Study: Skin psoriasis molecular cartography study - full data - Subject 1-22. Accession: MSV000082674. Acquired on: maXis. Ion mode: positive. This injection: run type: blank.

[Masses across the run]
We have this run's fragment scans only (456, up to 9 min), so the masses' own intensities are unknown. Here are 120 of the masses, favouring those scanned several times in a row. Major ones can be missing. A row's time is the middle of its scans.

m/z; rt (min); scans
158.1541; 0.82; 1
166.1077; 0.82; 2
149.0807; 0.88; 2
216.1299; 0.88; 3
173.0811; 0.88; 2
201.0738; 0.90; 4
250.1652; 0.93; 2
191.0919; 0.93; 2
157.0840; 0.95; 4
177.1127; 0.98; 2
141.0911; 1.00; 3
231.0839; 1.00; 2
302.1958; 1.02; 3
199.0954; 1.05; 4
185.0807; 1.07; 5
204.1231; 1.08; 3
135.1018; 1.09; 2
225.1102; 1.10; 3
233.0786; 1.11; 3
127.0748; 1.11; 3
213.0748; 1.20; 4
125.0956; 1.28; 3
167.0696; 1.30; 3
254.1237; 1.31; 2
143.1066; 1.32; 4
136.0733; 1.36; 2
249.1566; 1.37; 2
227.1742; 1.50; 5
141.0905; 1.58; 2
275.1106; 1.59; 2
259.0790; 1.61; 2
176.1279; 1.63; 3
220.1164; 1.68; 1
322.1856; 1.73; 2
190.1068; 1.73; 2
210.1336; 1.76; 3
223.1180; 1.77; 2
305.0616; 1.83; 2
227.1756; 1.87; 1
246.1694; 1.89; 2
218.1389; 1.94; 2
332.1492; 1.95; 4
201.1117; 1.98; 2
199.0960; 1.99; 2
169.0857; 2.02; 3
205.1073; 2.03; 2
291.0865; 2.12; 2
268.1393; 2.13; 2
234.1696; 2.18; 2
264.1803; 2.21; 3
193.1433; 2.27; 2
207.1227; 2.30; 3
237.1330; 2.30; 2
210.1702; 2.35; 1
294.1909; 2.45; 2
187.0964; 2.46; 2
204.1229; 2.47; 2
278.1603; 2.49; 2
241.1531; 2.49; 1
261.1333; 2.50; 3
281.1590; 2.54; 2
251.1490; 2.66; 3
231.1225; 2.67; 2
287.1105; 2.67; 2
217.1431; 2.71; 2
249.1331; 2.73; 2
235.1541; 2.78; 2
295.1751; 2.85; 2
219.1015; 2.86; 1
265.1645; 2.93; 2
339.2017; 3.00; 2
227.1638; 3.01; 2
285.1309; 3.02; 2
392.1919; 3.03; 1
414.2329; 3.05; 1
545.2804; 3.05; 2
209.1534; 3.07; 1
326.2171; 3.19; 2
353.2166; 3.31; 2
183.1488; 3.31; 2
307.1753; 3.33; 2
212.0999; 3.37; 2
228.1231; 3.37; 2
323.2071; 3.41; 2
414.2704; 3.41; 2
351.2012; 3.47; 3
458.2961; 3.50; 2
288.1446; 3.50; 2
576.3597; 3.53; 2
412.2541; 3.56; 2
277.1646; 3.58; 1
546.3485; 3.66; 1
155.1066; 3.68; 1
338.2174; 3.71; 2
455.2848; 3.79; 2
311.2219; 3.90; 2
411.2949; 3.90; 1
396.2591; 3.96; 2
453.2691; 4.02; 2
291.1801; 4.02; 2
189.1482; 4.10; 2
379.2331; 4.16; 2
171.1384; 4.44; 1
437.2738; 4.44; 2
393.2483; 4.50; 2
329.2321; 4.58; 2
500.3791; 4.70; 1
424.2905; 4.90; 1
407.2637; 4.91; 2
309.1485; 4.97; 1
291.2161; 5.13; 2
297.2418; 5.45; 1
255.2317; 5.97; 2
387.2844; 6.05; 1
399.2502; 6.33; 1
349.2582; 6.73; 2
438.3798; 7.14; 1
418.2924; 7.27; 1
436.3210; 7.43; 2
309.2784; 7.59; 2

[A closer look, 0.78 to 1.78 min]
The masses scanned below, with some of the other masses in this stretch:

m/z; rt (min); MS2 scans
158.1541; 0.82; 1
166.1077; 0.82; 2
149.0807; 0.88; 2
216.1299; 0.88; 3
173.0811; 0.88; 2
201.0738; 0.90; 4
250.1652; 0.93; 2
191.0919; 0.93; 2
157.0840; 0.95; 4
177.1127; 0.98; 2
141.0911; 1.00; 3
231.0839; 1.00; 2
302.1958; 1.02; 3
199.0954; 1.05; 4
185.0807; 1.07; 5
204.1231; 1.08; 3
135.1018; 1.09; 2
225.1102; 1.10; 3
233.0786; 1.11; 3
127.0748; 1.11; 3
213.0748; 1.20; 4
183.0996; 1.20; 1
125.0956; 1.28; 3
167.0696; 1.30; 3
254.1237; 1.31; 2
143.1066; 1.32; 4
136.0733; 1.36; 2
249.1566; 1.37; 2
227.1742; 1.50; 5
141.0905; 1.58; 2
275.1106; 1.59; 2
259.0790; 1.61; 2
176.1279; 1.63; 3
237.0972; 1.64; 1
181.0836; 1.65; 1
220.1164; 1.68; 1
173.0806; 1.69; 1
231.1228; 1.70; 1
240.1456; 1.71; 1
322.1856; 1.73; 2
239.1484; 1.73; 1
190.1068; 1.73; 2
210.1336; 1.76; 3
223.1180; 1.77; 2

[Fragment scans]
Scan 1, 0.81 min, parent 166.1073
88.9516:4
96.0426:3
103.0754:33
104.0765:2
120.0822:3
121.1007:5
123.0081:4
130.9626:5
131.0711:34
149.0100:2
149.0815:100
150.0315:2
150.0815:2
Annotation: Likely formula C6H12O4 ([M+NH4]+, ion C6H16NO4+).
Peak assignments: m/z 103.0754 C5H11O2+ (loss of CH5NO2); m/z 131.0711 C6H11O3+ (loss of H2O + NH3); m/z 149.0815 C6H13O4+ (loss of NH3)
Candidates for C6H12O4 [M+NH4]+, with the chance of each: Pantoic acid, CC(C)(CO)C(O)C(=O)O: 18%; none of these: 82%

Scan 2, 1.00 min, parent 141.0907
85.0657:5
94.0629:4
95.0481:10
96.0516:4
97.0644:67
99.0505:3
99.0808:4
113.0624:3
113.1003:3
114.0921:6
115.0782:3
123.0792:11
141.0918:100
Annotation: The ion is C8H13O2+.
Peak assignments: m/z 85.0657 C5H9O+ (loss of C3H4O); m/z 95.0481 C6H7O+ (loss of C2H6O); m/z 97.0644 C6H9O+ (loss of C2H4O); m/z 99.0808 C6H11O+ (loss of C2H2O); m/z 123.0792 C8H11O+ (loss of H2O); m/z 141.0918 precursor

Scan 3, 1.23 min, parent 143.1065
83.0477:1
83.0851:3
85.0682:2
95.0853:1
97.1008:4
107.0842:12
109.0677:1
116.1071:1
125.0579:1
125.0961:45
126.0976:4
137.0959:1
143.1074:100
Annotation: The ion is C8H15O2+. Class: Lactones.
Peak assignments: m/z 83.0851 C6H11+ (loss of C2H4O2); m/z 97.1008 C7H13+ (loss of CH2O2); m/z 107.0842 C8H11+ (loss of 2 H2O); m/z 125.0961 C8H13O+ (loss of H2O); m/z 143.1074 precursor

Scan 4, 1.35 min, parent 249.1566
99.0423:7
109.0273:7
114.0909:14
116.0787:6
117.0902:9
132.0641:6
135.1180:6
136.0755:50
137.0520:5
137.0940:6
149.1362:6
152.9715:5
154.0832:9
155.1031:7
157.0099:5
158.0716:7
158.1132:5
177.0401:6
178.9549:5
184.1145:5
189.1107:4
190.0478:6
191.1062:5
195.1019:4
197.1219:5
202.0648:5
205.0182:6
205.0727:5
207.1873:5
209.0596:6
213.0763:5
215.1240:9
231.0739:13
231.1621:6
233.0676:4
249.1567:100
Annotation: The ion is C12H22N2NaO2+. This ion alone may not settle the call.
Peak assignments: m/z 99.0423 C3H8NaO2+; m/z 109.0273 C6H5O2+; m/z 114.0909 C6H12NO+; m/z 117.0902 C6H13O2+; m/z 135.1180 C10H15+; m/z 136.0755 C8H10NO+; m/z 137.0940 C7H14NaO+; m/z 154.0832 C6H13NNaO2+ (loss of C6H9N); m/z 155.1031 C7H16NaO2+ (loss of C5H6N2); m/z 249.1567 precursor

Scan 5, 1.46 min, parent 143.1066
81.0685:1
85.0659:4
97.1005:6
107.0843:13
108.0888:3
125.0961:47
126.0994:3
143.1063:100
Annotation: Likely formula C8H14O2 ([M+H]+, ion C8H15O2+).
Peak assignments: m/z 85.0659 C5H9O+ (loss of C3H6O); m/z 97.1005 C7H13+ (loss of CH2O2); m/z 107.0843 C8H11+ (loss of 2 H2O); m/z 125.0961 C8H13O+ (loss of H2O); m/z 143.1063 precursor
Candidates for C8H14O2 [M+H]+, with the chance of each: gamma-Octanolactone, CCCCC1CCC(=O)O1: 10%; 3,6-Octanedione, CCC(=O)CCC(=O)CC: 4%; 6-methylheptane-2,5-dione, CC(=O)CCC(=O)C(C)C: 4%; 3-methylheptane-2,6-dione, CC(=O)CCC(C)C(C)=O: 3%; 2,5-Octanedione, CCCC(=O)CCC(C)=O: 3%; none of these: 76%

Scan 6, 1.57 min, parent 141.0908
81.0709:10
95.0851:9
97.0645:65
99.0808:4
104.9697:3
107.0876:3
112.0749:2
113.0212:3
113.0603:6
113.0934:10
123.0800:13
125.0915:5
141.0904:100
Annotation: The ion is C8H13O2+.
Peak assignments: m/z 81.0709 C6H9+ (loss of C2H4O2); m/z 95.0851 C7H11+ (loss of CH2O2); m/z 97.0645 C6H9O+ (loss of C2H4O); m/z 99.0808 C6H11O+ (loss of C2H2O); m/z 113.0603 C6H9O2+ (loss of C2H4); m/z 123.0800 C8H11O+ (loss of H2O); m/z 141.0904 precursor

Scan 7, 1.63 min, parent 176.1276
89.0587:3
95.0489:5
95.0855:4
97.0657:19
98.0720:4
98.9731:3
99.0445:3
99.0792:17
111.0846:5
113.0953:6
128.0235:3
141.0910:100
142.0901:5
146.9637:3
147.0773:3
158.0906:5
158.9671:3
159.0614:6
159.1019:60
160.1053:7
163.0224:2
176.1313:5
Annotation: Likely formula C8H14O3 ([M+NH4]+, ion C8H18NO3+).
Peak assignments: m/z 95.0489 C6H7O+; m/z 97.0657 C6H9O+; m/z 99.0792 C6H11O+ (loss of C2H7NO2); m/z 113.0953 C7H13O+ (loss of CH5NO2); m/z 141.0910 C8H13O2+ (loss of H2O + NH3); m/z 159.1019 C8H15O3+ (loss of NH3)

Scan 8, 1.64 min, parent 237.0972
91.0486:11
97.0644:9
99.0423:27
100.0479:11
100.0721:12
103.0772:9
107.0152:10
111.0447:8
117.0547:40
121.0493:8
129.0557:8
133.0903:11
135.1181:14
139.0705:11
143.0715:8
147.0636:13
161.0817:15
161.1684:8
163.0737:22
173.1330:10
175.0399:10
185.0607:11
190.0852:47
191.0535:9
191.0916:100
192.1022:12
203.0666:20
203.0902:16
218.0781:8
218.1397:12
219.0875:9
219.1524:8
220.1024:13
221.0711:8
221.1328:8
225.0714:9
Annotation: Tentative composition C10H13N4O3+.
Peak assignments: m/z 97.0644 C6H9O+; m/z 111.0447 C6H7O2+; m/z 117.0547 C5H9O3+; m/z 129.0557 C6H9O3+; m/z 161.0817 C8H9N4+ (loss of C2H4O3); m/z 163.0737 C8H9N3O+•; m/z 190.0852 C9H10N4O+•; m/z 191.0916 C9H11N4O+ (loss of CH2O2); m/z 219.0875 C10H11N4O2+ (loss of H2O)
Candidates for C10H12N4O3 [M+H]+, with the chance of each: Alanine, N-(2,5-dimethyloxazolo(5,4-d)pyrimidin-7-yl)-, D-, Cc1nc(NC(C)C(=O)O)c2nc(C)oc2n1: 38%; none of these: 62%

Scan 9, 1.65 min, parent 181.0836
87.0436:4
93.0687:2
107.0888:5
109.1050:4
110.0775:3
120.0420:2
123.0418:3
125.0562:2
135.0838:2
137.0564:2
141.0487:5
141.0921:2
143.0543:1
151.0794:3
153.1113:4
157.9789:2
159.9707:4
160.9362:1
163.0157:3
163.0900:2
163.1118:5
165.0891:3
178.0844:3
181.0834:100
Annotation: Elutes with scan 7, and the two masses fit one molecule, C8H14O3, as [M+NH4]+ there and [M+Na]+ here. The ion is then C8H14NaO3+.

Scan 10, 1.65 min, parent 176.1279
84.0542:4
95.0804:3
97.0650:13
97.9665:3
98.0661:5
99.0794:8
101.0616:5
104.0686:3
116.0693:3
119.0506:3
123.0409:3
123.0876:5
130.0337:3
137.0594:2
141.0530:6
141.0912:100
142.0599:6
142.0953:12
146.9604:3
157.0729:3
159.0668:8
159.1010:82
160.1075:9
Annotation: Likely formula C8H14O3 ([M+NH4]+, ion C8H18NO3+). A better scan would help confirm this.
Peak assignments: m/z 97.0650 C6H9O+; m/z 99.0794 C6H11O+ (loss of C2H7NO2); m/z 141.0912 C8H13O2+ (loss of H2O + NH3); m/z 159.1010 C8H15O3+ (loss of NH3)

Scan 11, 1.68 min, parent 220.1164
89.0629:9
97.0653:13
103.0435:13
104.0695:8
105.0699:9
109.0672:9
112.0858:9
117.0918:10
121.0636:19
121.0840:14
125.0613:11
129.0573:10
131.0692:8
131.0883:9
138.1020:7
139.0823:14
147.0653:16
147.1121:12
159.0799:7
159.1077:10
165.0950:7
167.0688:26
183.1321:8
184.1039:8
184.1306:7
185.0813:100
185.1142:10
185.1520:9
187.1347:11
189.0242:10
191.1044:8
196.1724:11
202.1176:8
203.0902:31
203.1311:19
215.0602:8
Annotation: The ion is C9H18NO5+. A better scan would help confirm this.
Peak assignments: m/z 97.0653 C6H9O+; m/z 104.0695 C4H10NO2+; m/z 105.0699 C8H9+; m/z 117.0918 C6H13O2+; m/z 121.0636 C8H9O+; m/z 131.0692 C6H11O3+ (loss of C3H7NO2); m/z 147.0653 C6H11O4+ (loss of C3H7NO); m/z 167.0688 C9H11O3+ (loss of 2 H2O + NH3); m/z 185.0813 C9H13O4+ (loss of H2O + NH3); m/z 203.0902 C9H15O5+ (loss of NH3)

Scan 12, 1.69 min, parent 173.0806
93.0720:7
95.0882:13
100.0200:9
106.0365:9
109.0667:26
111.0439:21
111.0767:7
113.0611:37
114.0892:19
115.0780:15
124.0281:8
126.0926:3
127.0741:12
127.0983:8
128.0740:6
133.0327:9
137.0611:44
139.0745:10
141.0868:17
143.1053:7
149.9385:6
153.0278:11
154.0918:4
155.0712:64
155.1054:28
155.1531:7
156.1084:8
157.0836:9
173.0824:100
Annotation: Mass differences fit H2O to 155.0712, CH2O2 to 127.0741.

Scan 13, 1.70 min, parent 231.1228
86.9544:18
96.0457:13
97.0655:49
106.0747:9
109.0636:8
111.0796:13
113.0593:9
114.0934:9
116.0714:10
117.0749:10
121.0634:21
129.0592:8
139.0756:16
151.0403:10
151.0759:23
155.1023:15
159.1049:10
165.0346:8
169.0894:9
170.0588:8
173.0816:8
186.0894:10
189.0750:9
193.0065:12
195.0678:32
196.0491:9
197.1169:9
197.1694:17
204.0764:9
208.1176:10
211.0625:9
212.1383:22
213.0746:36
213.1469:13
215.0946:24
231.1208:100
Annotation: Mass differences fit C3H6 to 189.0750. By mass alone: 97.0655 C6H9O+.

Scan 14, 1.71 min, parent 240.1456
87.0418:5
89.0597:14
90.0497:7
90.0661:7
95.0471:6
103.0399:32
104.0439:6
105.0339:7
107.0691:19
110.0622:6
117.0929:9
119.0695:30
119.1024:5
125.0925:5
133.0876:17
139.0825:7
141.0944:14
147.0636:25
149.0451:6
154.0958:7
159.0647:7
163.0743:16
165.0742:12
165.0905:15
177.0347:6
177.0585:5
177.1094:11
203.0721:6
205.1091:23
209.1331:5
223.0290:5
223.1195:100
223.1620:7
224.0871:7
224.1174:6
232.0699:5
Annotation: Mass differences fit NH3 to 223.1195, H2O + NH3 to 205.1091. By mass alone: 89.0597 C4H9O2+.

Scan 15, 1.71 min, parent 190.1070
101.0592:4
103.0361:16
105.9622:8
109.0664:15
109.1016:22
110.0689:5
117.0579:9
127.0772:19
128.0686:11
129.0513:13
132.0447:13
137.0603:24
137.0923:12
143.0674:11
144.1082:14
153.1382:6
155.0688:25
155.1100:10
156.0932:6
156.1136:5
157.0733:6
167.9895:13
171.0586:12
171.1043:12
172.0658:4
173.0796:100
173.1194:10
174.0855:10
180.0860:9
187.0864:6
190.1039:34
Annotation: The ion is C8H16NO4+.

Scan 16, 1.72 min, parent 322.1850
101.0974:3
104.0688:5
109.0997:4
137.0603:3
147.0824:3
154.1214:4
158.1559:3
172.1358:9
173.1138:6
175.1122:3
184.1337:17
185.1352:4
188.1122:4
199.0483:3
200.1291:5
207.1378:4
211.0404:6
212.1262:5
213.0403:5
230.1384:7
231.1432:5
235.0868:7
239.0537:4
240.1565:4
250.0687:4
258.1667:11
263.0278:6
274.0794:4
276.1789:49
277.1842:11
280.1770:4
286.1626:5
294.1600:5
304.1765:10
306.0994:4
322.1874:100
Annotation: Tentative formulas, best first: C14H28NO7+, score 0.88. Top candidate: [M+H]+ of C14H27NO7. Assuming C14H28NO7+: assigned product ions: 304.1765 C14H26NO6+, 286.1626 C14H24NO5+, 280.1770 C12H26NO6+, 276.1789 C13H26NO5+, 230.1384 C11H20NO4+, 207.1378 C13H19O2+, 200.1291 C10H18NO3+, 184.1337 C10H18NO2+, 175.1122 C12H15O+, 154.1214 C9H16NO+, 137.0603 C8H9O2+. Mass differences fit 2 H2O to 286.1626, CH2O2 to 276.1789.

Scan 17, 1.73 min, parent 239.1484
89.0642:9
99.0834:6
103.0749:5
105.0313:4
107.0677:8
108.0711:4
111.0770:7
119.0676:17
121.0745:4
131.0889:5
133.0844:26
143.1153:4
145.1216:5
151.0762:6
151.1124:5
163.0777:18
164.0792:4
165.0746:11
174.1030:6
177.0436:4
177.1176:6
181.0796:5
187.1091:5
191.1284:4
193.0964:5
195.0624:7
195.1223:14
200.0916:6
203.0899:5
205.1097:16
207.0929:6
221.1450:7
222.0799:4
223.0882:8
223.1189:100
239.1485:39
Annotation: [M+H]+ of C10H22O6; a weak lead is pentaethylene glycol, OCCOCCOCCOCCOCCO or something close to it. A better scan would help confirm this.
Peak assignments: m/z 103.0749 C5H11O2+; m/z 145.1216 C8H17O2+ (loss of C2H6O4); m/z 151.0762 C9H11O2+; m/z 165.0746 C6H13O5+ (loss of C4H10O); m/z 195.1223 C8H19O5+ (loss of C2H4O); m/z 223.1189 C9H19O6+ (loss of CH4); m/z 239.1485 precursor
Candidates for C10H22O6 [M+H]+, with the chance of each: pentaethylene glycol, OCCOCCOCCOCCOCCO: 31%; none of these: 69%

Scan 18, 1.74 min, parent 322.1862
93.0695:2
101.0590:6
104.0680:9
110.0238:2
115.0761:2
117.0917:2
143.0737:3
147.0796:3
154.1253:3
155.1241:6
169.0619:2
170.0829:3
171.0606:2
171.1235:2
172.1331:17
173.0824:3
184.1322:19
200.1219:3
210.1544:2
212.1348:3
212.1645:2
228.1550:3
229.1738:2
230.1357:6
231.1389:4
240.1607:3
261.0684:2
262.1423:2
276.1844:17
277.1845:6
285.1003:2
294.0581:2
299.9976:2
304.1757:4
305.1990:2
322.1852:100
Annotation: Mass differences fit H2O to 304.1757. By mass alone: 117.0917 C6H13O2+, 115.0761 C6H11O2+, 110.0238 C5H4NO2+, 93.0695 C7H9+.

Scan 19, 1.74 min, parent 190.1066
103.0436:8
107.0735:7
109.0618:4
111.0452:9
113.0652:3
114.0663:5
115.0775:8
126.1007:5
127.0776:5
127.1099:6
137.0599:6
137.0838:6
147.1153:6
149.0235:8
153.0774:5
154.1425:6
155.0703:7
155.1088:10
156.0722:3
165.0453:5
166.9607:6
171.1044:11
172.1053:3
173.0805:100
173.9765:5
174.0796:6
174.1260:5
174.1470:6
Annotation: Tentative composition C8H16NO4+.
Peak assignments: m/z 111.0452 C6H7O2+; m/z 137.0599 C8H9O2+ (loss of 2 H2O + NH3); m/z 155.0703 C8H11O3+ (loss of H2O + NH3); m/z 173.0805 C8H13O4+ (loss of NH3)

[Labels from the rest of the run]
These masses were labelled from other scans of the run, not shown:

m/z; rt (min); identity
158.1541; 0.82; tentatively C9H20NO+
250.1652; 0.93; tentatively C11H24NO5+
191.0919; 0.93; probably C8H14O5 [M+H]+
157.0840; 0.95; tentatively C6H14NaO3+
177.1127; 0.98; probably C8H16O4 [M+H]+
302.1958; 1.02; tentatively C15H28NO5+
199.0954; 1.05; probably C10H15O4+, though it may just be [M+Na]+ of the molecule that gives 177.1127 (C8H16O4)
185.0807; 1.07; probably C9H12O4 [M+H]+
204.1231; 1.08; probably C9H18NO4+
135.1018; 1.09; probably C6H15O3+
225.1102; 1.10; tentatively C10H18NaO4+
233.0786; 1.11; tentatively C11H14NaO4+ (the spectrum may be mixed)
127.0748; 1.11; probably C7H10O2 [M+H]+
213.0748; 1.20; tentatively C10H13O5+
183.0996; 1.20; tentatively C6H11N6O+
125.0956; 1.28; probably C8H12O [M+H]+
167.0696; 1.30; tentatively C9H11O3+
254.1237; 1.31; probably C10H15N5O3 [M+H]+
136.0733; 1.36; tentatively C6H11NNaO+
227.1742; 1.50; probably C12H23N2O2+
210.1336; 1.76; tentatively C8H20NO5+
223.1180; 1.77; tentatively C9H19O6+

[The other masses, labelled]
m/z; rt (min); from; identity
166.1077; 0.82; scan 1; probably C6H12O4 [M+NH4]+
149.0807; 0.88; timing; probably [M+H]+ of the molecule that gives 166.1077 (C6H12O4)
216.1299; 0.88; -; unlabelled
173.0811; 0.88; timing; probably [M+H-H2O]+ of the molecule that gives 191.0919 (C8H14O5)
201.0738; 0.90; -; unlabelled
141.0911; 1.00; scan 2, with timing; probably [M+H-2H2O]+ of the molecule that gives 177.1127 (C8H16O4)
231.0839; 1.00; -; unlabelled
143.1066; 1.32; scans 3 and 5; probably C8H14O2 [M+H]+
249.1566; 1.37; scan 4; probably C12H22N2NaO2+
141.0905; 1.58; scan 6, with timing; probably [M+H-H2O]+ of the molecule that gives 176.1279 (C8H14O3)
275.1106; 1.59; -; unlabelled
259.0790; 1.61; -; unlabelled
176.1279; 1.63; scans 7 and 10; probably C8H14O3 [M+NH4]+
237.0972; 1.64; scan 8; tentatively C10H13N4O3+
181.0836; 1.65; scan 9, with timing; probably [M+Na]+ of the molecule that gives 176.1279 (C8H14O3)
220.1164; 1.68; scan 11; probably C9H18NO5+
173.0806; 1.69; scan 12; unlabelled
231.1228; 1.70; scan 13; unlabelled
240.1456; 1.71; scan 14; unlabelled
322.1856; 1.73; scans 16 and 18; unlabelled
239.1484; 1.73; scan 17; tentatively pentaethylene glycol or an isomer, C10H22O6 [M+H]+, usually a lab contaminant
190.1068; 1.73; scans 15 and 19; probably C8H16NO4+

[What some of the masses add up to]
- At 0.82 min, 2 masses probably come from one molecule, C6H12O4: 166.1077 [M+NH4]+ and 149.0807 [M+H]+.
- At 0.93 min, 2 masses probably come from one molecule, C8H14O5: 191.0919 [M+H]+ and 173.0811 [M+H-H2O]+.
- At 0.98 min, 2 masses probably come from one molecule, C8H16O4: 177.1127 [M+H]+ and 141.0911 [M+H-2H2O]+.
- At 1.63 min, 3 masses probably come from one molecule, C8H14O3: 176.1279 [M+NH4]+, 181.0836 [M+Na]+ and 141.0905 [M+H-H2O]+.